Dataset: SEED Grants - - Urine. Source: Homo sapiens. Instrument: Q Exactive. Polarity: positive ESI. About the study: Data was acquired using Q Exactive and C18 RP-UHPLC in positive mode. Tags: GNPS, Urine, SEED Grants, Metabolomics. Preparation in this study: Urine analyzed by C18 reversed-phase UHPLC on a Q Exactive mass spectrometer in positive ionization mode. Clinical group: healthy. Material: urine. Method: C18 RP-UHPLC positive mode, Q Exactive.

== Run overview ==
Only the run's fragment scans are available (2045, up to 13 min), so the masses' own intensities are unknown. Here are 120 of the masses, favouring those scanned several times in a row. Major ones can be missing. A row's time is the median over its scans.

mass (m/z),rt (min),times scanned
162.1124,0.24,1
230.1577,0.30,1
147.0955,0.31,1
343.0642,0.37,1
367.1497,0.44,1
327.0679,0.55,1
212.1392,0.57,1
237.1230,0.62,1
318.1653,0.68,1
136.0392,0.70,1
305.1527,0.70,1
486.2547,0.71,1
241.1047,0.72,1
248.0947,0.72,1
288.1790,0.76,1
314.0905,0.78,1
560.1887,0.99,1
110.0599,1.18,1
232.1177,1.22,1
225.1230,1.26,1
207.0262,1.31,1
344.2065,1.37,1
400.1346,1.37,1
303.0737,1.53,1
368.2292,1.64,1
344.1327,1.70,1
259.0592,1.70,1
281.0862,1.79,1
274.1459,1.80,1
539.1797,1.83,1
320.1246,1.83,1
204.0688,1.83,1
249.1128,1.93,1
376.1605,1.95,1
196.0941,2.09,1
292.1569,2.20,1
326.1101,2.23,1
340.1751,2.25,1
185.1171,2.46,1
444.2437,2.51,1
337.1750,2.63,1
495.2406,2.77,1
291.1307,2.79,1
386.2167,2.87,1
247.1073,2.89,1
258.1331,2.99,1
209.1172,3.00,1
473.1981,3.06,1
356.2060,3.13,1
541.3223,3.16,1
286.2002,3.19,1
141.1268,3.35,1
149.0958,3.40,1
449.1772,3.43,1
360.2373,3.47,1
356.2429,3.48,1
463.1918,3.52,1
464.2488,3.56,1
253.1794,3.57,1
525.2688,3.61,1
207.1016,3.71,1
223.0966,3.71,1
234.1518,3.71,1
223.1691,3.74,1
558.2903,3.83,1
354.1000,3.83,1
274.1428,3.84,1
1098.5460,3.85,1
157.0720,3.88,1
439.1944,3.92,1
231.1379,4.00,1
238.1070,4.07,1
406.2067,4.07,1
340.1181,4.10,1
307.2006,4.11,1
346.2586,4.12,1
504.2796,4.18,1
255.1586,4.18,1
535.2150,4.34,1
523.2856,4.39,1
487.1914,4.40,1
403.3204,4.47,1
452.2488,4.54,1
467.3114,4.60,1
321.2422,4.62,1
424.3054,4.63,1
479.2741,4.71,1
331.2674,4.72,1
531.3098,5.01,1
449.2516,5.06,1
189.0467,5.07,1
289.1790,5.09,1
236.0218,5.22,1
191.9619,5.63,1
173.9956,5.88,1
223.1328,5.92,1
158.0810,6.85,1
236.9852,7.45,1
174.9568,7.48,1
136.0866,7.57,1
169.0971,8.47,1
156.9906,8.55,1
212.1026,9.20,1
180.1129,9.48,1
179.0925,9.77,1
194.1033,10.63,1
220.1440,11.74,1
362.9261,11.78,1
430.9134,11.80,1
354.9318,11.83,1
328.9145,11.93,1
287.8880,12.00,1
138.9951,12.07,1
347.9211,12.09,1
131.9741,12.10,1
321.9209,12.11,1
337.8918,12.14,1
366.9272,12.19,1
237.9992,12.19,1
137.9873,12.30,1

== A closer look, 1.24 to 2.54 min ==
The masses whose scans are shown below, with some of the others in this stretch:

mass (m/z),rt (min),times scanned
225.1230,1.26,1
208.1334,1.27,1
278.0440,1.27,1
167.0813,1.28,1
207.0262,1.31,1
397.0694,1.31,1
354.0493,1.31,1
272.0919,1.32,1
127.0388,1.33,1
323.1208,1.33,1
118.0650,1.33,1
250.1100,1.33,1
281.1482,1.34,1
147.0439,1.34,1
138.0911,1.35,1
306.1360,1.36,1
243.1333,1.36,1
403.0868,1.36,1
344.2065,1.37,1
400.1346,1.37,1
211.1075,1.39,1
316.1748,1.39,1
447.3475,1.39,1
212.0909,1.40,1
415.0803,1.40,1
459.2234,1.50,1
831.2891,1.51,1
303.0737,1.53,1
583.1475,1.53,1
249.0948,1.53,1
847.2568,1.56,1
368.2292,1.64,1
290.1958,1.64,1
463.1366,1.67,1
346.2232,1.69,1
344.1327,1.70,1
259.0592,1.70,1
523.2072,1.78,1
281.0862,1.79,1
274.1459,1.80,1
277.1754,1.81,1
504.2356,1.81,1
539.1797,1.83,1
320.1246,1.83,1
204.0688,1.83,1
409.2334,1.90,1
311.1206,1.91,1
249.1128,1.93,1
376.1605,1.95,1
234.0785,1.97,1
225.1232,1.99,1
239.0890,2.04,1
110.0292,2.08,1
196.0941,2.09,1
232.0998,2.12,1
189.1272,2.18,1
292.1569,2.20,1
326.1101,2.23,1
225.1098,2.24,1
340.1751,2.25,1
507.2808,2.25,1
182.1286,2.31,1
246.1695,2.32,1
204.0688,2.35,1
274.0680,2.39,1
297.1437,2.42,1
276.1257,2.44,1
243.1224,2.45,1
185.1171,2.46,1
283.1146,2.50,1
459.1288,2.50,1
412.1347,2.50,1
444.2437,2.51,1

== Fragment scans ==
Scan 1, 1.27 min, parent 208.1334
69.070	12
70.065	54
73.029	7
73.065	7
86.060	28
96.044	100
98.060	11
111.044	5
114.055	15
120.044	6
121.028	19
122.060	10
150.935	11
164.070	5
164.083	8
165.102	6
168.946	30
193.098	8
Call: Tentative composition C12H18NO2+.
Peak assignments: 164.070 = C9H10NO2+ loss of C3H8; 122.060 = C7H8NO+ loss of C5H10O; 121.028 = C7H5O2+ loss of C5H13N; 120.044 = C7H6NO+ loss of C5H12O; 114.055 = C5H8NO2+ loss of C7H10; 111.044 = C6H7O2+ loss of C6H11N; 98.060 = C5H8NO+; 96.044 = C5H6NO+; 86.060 = C4H8NO+; 73.065 = C4H9O+; 73.029 = C3H5O2+; 70.065 = C4H8N+; 69.070 = C5H9+

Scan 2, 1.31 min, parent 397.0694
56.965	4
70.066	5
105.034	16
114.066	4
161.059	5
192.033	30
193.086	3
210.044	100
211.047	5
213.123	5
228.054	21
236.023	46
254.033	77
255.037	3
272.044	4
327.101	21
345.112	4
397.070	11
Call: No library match. Candidate ion formulas, none certain: C16H17N2O8S+, score 0.84. The first would be C16H16N2O8S as [M+H]+. If C16H17N2O8S+: fragment formulas: 254.033 C7H12NO7S+, 236.023 C7H10NO6S+, 210.044 C6H12NO5S+, 192.033 C6H10NO4S+, 161.059 C10H9O2+, 105.034 C7H5O+, 70.066 C4H8N+.

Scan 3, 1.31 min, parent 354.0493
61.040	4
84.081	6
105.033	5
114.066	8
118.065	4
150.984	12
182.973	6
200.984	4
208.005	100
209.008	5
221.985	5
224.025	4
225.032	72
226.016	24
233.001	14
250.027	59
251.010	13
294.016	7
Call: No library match. Candidate ion formulas, none certain: C12H12N5O6S+, score 0.19. Fragments with one fitting formula: 114.066 C4H8N3O+, 84.081 C5H10N+.

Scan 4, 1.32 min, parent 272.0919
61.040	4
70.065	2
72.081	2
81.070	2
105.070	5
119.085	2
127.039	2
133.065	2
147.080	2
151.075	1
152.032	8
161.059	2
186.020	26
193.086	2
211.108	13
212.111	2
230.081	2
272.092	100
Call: C10H19NNaO4S+; most likely C10H19NO4S as [M+Na]+. No structure assigned. Likely class: Carboxylic acids and derivatives.
Peak assignments: 272.092 = C10H19NNaO4S+ (precursor); 230.081 = C8H17NNaO3S+ loss of C2H2O; 186.020 = C5H9NNaO3S+ loss of C5H10O; 152.032 = C5H7NNaO3+; 151.075 = C9H11O2+; 147.080 = C10H11O+; 133.065 = C9H9O+; 127.039 = C6H7O3+; 119.085 = C9H11+; 105.070 = C8H9+; 81.070 = C6H9+; 72.081 = C4H10N+; 70.065 = C4H8N+
Ranked candidates for C10H19NO4S [M+Na]+: N-acetylfelinine*, CC(=O)NC(CSC(C)(C)CCO)C(=O)O: 38%; other: 62%

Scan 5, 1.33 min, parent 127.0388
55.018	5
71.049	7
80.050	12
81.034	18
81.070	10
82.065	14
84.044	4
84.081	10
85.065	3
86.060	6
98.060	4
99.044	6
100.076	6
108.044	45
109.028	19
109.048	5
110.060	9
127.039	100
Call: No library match. No formula scored well. Neutral losses: H2O to 109.028, CO to 99.044, CH2O2 to 81.034. Fragments with one fitting formula: 109.028 C6H5O2+, 99.044 C5H7O2+, 81.034 C5H5O+, 71.049 C4H7O+, 55.018 C3H3O+.

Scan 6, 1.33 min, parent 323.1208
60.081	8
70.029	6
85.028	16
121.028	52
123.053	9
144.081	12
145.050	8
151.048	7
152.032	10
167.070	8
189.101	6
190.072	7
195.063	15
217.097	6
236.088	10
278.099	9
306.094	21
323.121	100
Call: C13H20N2NaO6+; most likely C13H20N2O6 as [M+Na]+. No structure assigned. Likely class: Carboxylic acids and derivatives. A better scan would help confirm this.
Peak assignments: 323.121 = C13H20N2NaO6+ (precursor); 306.094 = C13H17NNaO6+ loss of NH3; 278.099 = C12H17NNaO5+ loss of CH3NO; 217.097 = C12H13N2O2+; 195.063 = C8H12NaO4+; 190.072 = C7H12NO5+; 189.101 = C11H13N2O+; 167.070 = C9H11O3+; 152.032 = C5H7NNaO3+; 151.048 = C5H8N2NaO2+; 145.050 = C6H9O4+; 144.081 = C10H10N+; 123.053 = C4H8N2NaO+; 121.028 = C7H5O2+; 85.028 = C4H5O2+; 70.029 = C3H4NO+; 60.081 = C3H10N+

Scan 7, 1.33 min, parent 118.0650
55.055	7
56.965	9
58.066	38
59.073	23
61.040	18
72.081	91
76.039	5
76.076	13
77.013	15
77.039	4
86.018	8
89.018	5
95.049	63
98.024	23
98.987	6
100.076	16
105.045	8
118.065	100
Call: Tentative composition C8H8N+.

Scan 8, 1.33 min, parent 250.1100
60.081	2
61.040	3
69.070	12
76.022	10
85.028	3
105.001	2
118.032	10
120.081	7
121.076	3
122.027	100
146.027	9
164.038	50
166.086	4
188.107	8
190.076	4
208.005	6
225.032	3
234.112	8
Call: Appears at about the same time as scan 4, and together they fit one molecule, C10H19NO4S, as [M+Na]+ there and [M+H]+ here. That would make the ion C10H20NO4S+.
Peak assignments: 164.038 = C5H10NO3S+ loss of C5H10O; 146.027 = C5H8NO2S+; 122.027 = C3H8NO2S+; 120.081 = C8H10N+; 118.032 = C4H8NOS+; 76.022 = C2H6NS+; 69.070 = C5H9+
Ranked candidates for C10H19NO4S [M+H]+: N-acetylfelinine*, CC(=O)NC(CSC(C)(C)CCO)C(=O)O: 18%; other: 82%

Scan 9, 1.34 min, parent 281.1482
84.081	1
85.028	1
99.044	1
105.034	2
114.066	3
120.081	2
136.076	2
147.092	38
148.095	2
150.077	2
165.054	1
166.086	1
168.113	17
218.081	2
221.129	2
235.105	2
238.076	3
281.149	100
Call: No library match. No formula scored well. Fragments with one fitting formula: 147.092 C9H11N2+, 136.076 C8H10NO+, 120.081 C8H10N+, 114.066 C4H8N3O+.

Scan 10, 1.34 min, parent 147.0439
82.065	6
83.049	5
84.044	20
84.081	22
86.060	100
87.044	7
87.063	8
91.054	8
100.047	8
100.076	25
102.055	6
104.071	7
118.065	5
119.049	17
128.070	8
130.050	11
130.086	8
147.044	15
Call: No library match. No formula scored well. Neutral losses: CO to 119.049. Fragments with one fitting formula: 100.076 C5H10NO+, 91.054 C7H7+, 86.060 C4H8NO+, 84.081 C5H10N+, 84.044 C4H6NO+, 82.065 C5H8N+. Possible markers: 84.081 (lysine or pipecolate immonium), 84.044 (glutamate or glutamine fragment).

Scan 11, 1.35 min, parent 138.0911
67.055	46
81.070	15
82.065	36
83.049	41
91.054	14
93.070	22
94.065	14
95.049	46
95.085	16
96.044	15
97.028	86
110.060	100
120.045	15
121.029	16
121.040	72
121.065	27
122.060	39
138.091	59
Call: C8H12NO+; most likely C8H11NO as [M+H]+. No structure assigned.
Peak assignments: 138.091 = C8H12NO+ (precursor); 122.060 = C7H8NO+ loss of CH4; 121.065 = C8H9O+ loss of NH3; 110.060 = C6H8NO+ loss of C2H4; 96.044 = C5H6NO+ loss of C3H6; 95.085 = C7H11+ loss of HNCO; 95.049 = C6H7O+ loss of C2H5N; 94.065 = C6H8N+ loss of C2H4O; 93.070 = C7H9+ loss of CH3NO; 91.054 = C7H7+ loss of CH5NO; 83.049 = C5H7O+ loss of C3H5N; 82.065 = C5H8N+ loss of C3H4O; 81.070 = C6H9+ loss of C2H3NO; 67.055 = C5H7+ loss of C3H5NO

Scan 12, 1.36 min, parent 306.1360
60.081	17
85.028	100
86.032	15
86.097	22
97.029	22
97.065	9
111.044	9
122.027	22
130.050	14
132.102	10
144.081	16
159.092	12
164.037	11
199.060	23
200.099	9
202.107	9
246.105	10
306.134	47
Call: Tentative composition C13H24NO5S+. The call may need more than this one scan.
Peak assignments: 306.134 = C13H24NO5S+ (precursor); 202.107 = C9H16NO4+; 199.060 = C9H11O5+; 164.037 = C5H10NO3S+; 144.081 = C10H10N+; 132.102 = C6H14NO2+; 130.050 = C5H8NO3+; 122.027 = C3H8NO2S+; 111.044 = C6H7O2+; 97.065 = C6H9O+; 97.029 = C5H5O2+; 86.097 = C5H12N+; 85.028 = C4H5O2+; 60.081 = C3H10N+

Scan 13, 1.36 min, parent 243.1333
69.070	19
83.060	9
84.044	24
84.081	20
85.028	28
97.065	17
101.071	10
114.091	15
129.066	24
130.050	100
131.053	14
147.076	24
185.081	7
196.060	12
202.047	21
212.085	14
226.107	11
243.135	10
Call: C11H19N2O4+; most likely C11H18N2O4 as [M+H]+. No structure assigned. Likely class: Carboxylic acids and derivatives.
Peak assignments: 243.135 = C11H19N2O4+ (precursor); 226.107 = C11H16NO4+ loss of NH3; 185.081 = C9H13O4+ loss of C2H6N2; 147.076 = C5H11N2O3+ loss of C6H8O; 130.050 = C5H8NO3+; 129.066 = C5H9N2O2+; 114.091 = C6H12NO+; 101.071 = C4H9N2O+; 97.065 = C6H9O+; 85.028 = C4H5O2+; 84.081 = C5H10N+; 84.044 = C4H6NO+; 83.060 = C4H7N2+; 69.070 = C5H9+

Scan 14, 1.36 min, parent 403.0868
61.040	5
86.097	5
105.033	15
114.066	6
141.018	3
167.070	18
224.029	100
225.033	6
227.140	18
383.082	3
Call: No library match. No formula scored well. Fragments with one fitting formula: 167.070 C9H11O3+, 114.066 C4H8N3O+.

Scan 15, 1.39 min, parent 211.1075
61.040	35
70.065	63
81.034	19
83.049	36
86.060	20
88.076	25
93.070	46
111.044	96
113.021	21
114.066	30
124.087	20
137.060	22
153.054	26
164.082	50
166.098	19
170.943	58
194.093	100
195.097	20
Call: Tentative composition C10H15N2O3+.
Peak assignments: 153.054 = C8H9O3+ loss of C2H6N2; 137.060 = C8H9O2+ loss of C2H6N2O; 111.044 = C6H7O2+; 93.070 = C7H9+; 88.076 = C4H10NO+; 86.060 = C4H8NO+; 83.049 = C5H7O+; 81.034 = C5H5O+; 70.065 = C4H8N+
Ranked candidates for C10H14N2O3 [M+H]+: Aprobarbital, C=CCC1(C(C)C)C(=O)NC(=O)NC1=O: 35%; other: 65%

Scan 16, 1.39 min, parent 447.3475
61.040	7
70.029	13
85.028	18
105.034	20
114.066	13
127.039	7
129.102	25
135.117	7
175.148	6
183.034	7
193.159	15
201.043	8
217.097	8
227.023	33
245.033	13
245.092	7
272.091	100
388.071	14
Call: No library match. No formula scored well. Fragments with one fitting formula: 135.117 C10H15+, 129.102 C6H13N2O+, 127.039 C6H7O3+, 114.066 C4H8N3O+, 85.028 C4H5O2+, 70.029 C3H4NO+.

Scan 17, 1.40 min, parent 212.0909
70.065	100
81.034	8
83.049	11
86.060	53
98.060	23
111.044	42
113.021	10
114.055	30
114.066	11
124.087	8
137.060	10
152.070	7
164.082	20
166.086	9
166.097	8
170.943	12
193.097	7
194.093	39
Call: Tentative composition C10H14NO4+. This ion alone may not settle the call.
Peak assignments: 166.086 = C9H12NO2+ loss of CH2O2; 152.070 = C8H10NO2+ loss of C2H4O2; 137.060 = C8H9O2+ loss of C2H5NO2; 114.055 = C5H8NO2+ loss of C5H6O2; 111.044 = C6H7O2+; 98.060 = C5H8NO+; 86.060 = C4H8NO+; 83.049 = C5H7O+; 81.034 = C5H5O+; 70.065 = C4H8N+

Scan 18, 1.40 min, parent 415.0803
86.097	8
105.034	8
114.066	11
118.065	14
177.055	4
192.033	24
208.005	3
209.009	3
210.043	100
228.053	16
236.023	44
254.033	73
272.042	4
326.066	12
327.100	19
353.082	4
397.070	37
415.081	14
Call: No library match. Candidate ion formulas, none certain: C19H16ClN4O5+, score 0.13. Neutral losses: H2O to 397.070. Fragments with one fitting formula: 118.065 C8H8N+, 114.066 C4H8N3O+, 86.097 C5H12N+.

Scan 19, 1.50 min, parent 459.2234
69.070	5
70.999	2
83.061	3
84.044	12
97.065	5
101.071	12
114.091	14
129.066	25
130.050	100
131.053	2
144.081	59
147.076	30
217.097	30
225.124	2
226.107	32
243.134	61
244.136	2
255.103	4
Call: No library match. Candidate ion formulas, none certain: C23H31N4O6+, score 0.61. The first would be C23H30N4O6 as [M+H]+. If C23H31N4O6+: assigned ions: 243.134 C11H19N2O4+, 226.107 C11H16NO4+, 217.097 C12H13N2O2+, 147.076 C5H11N2O3+, 144.081 C10H10N+, 130.050 C5H8NO3+, 129.066 C5H9N2O2+, 114.091 C6H12NO+, 101.071 C4H9N2O+, 97.065 C6H9O+, 84.044 C4H6NO+, 69.070 C5H9+.

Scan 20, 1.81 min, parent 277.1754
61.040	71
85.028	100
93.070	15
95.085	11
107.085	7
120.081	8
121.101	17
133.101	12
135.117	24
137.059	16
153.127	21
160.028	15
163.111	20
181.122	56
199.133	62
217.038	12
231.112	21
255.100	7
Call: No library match. Candidate ion formulas, none certain: C12H25N2O5+, score 0.54. If C12H25N2O5+: fragments: 199.133 C11H19O3+, 181.122 C11H17O2+, 163.111 C11H15O+, 153.127 C10H17O+, 137.059 C8H9O2+, 135.117 C10H15+, 133.101 C10H13+, 121.101 C9H13+, 120.081 C8H10N+, 107.085 C8H11+, 95.085 C7H11+, 93.070 C7H9+, 85.028 C4H5O2+.

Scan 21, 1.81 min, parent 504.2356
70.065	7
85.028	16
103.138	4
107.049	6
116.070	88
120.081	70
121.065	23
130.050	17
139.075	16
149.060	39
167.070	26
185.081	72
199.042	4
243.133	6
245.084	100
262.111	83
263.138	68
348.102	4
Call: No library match. No formula scored well. Fragments with one fitting formula: 130.050 C5H8NO3+, 121.065 C8H9O+, 120.081 C8H10N+, 116.070 C5H10NO2+, 107.049 C7H7O+, 85.028 C4H5O2+, 70.065 C4H8N+. Possible markers: 120.081 (phenylalanine immonium).

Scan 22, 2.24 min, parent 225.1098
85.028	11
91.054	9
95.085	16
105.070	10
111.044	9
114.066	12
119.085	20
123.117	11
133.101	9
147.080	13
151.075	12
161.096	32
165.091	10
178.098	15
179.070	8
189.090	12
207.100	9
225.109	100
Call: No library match. No formula scored well. Neutral losses: H2O to 207.100. Fragments with one fitting formula: 123.117 C9H15+, 114.066 C4H8N3O+, 95.085 C7H11+, 85.028 C4H5O2+.

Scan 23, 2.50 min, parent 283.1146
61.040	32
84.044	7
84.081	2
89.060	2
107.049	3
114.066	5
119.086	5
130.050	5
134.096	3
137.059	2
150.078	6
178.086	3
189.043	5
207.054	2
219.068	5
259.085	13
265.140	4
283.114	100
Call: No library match. No formula scored well. Fragments with one fitting formula: 150.078 C6H8N5+, 134.096 C9H12N+, 130.050 C5H8NO3+, 119.086 C9H11+, 114.066 C4H8N3O+, 107.049 C7H7O+, 89.060 C4H9O2+, 84.081 C5H10N+, 84.044 C4H6NO+. Possible markers: 84.044 (glutamate or glutamine fragment).

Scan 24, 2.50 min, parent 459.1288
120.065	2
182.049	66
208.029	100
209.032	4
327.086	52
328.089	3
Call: [M+H]+ of C16H22N6O8S, probably CSc1nc(NC(=O)NC(C(=O)O)C(C)O)c2ncn(C3OC(CO)C(O)C3O)c2n1. Likely class: Purine nucleosides.
Peak assignments: 327.086 = C11H15N6O4S+ from *n1cnc2c(NC(=O)NC(C(=O)O)C(C)O)nc(SC)nc21; 208.029 = C7H6N5OS+; 182.049 = C6H8N5S+
Ranked candidates for C16H22N6O8S [M+H]+: CSc1nc(NC(=O)NC(C(=O)O)C(C)O)c2ncn(C3OC(CO)C(O)C3O)c2n1: 74%; other: 26%

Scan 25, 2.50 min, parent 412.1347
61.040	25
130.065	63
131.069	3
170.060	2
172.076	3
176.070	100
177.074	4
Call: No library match. Candidate ion formulas, none certain: C17H22N3O9+, score 0.90. The first would be C17H21N3O9 as [M+H]+. If C17H22N3O9+: assigned ions: 176.070 C10H10NO2+, 130.065 C9H8N+.

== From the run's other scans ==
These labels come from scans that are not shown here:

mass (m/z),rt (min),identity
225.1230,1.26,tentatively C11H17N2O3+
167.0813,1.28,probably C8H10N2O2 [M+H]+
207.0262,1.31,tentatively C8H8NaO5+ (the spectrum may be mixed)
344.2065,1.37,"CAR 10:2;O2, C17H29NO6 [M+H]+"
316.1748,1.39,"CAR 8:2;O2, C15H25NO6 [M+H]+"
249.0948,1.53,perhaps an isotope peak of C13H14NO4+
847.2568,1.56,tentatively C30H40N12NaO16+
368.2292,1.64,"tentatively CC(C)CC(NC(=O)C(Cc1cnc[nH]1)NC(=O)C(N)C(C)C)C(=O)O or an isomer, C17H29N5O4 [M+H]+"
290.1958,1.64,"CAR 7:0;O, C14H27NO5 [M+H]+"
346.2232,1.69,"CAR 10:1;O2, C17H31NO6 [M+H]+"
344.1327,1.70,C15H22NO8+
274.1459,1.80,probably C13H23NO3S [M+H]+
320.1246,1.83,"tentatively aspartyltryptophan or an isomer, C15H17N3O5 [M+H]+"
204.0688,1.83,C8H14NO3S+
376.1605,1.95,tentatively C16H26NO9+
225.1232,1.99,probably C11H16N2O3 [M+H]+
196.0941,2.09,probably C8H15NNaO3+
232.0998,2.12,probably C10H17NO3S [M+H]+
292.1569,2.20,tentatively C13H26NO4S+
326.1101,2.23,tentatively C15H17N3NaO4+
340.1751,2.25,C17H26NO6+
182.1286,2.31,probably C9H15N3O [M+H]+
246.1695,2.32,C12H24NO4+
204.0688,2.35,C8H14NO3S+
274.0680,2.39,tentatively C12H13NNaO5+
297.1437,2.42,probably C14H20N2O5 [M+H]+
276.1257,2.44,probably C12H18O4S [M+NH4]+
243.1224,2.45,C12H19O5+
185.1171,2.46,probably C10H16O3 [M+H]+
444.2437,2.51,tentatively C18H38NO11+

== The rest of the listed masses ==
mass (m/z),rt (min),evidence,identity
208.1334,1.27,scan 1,tentatively C12H18NO2+
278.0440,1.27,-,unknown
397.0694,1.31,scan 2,unknown
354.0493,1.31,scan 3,unknown
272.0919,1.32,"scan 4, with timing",probably [M+Na]+ of the molecule that gives 250.1100 (C10H19NO4S)
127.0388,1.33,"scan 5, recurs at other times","unknown (perhaps background, or a peak's tail)"
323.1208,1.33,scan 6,probably C13H20N2O6 [M+Na]+
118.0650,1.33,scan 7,tentatively C8H8N+
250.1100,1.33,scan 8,probably C10H19NO4S [M+H]+
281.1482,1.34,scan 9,unknown
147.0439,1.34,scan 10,unknown
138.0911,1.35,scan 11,probably C8H11NO [M+H]+
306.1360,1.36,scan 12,tentatively C13H24NO5S+
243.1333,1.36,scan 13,probably C11H18N2O4 [M+H]+
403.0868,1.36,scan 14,unknown
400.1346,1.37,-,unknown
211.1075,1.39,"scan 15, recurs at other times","tentatively C10H15N2O3+ (perhaps background, or a peak's tail)"
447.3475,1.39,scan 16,unknown
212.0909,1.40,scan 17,tentatively C10H14NO4+
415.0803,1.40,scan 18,unknown
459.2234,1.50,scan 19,unknown
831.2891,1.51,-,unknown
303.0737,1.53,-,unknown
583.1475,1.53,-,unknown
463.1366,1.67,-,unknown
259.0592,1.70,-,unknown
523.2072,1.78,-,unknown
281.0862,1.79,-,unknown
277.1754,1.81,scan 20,unknown
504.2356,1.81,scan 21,unknown
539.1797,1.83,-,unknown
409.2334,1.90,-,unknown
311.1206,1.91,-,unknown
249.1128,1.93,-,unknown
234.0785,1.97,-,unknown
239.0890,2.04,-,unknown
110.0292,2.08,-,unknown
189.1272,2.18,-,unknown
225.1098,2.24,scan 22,unknown
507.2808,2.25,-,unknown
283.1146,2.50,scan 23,unknown
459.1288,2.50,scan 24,"likely CSc1nc(NC(=O)NC(C(=O)O)C(C)O)c2ncn(C3OC(CO)C(O)C3O)c2n1, C16H22N6O8S [M+H]+"
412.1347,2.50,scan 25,unknown

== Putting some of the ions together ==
- At 1.33 min, 2 masses probably come from one molecule, C10H19NO4S: 250.1100 [M+H]+ and 272.0919 [M+Na]+.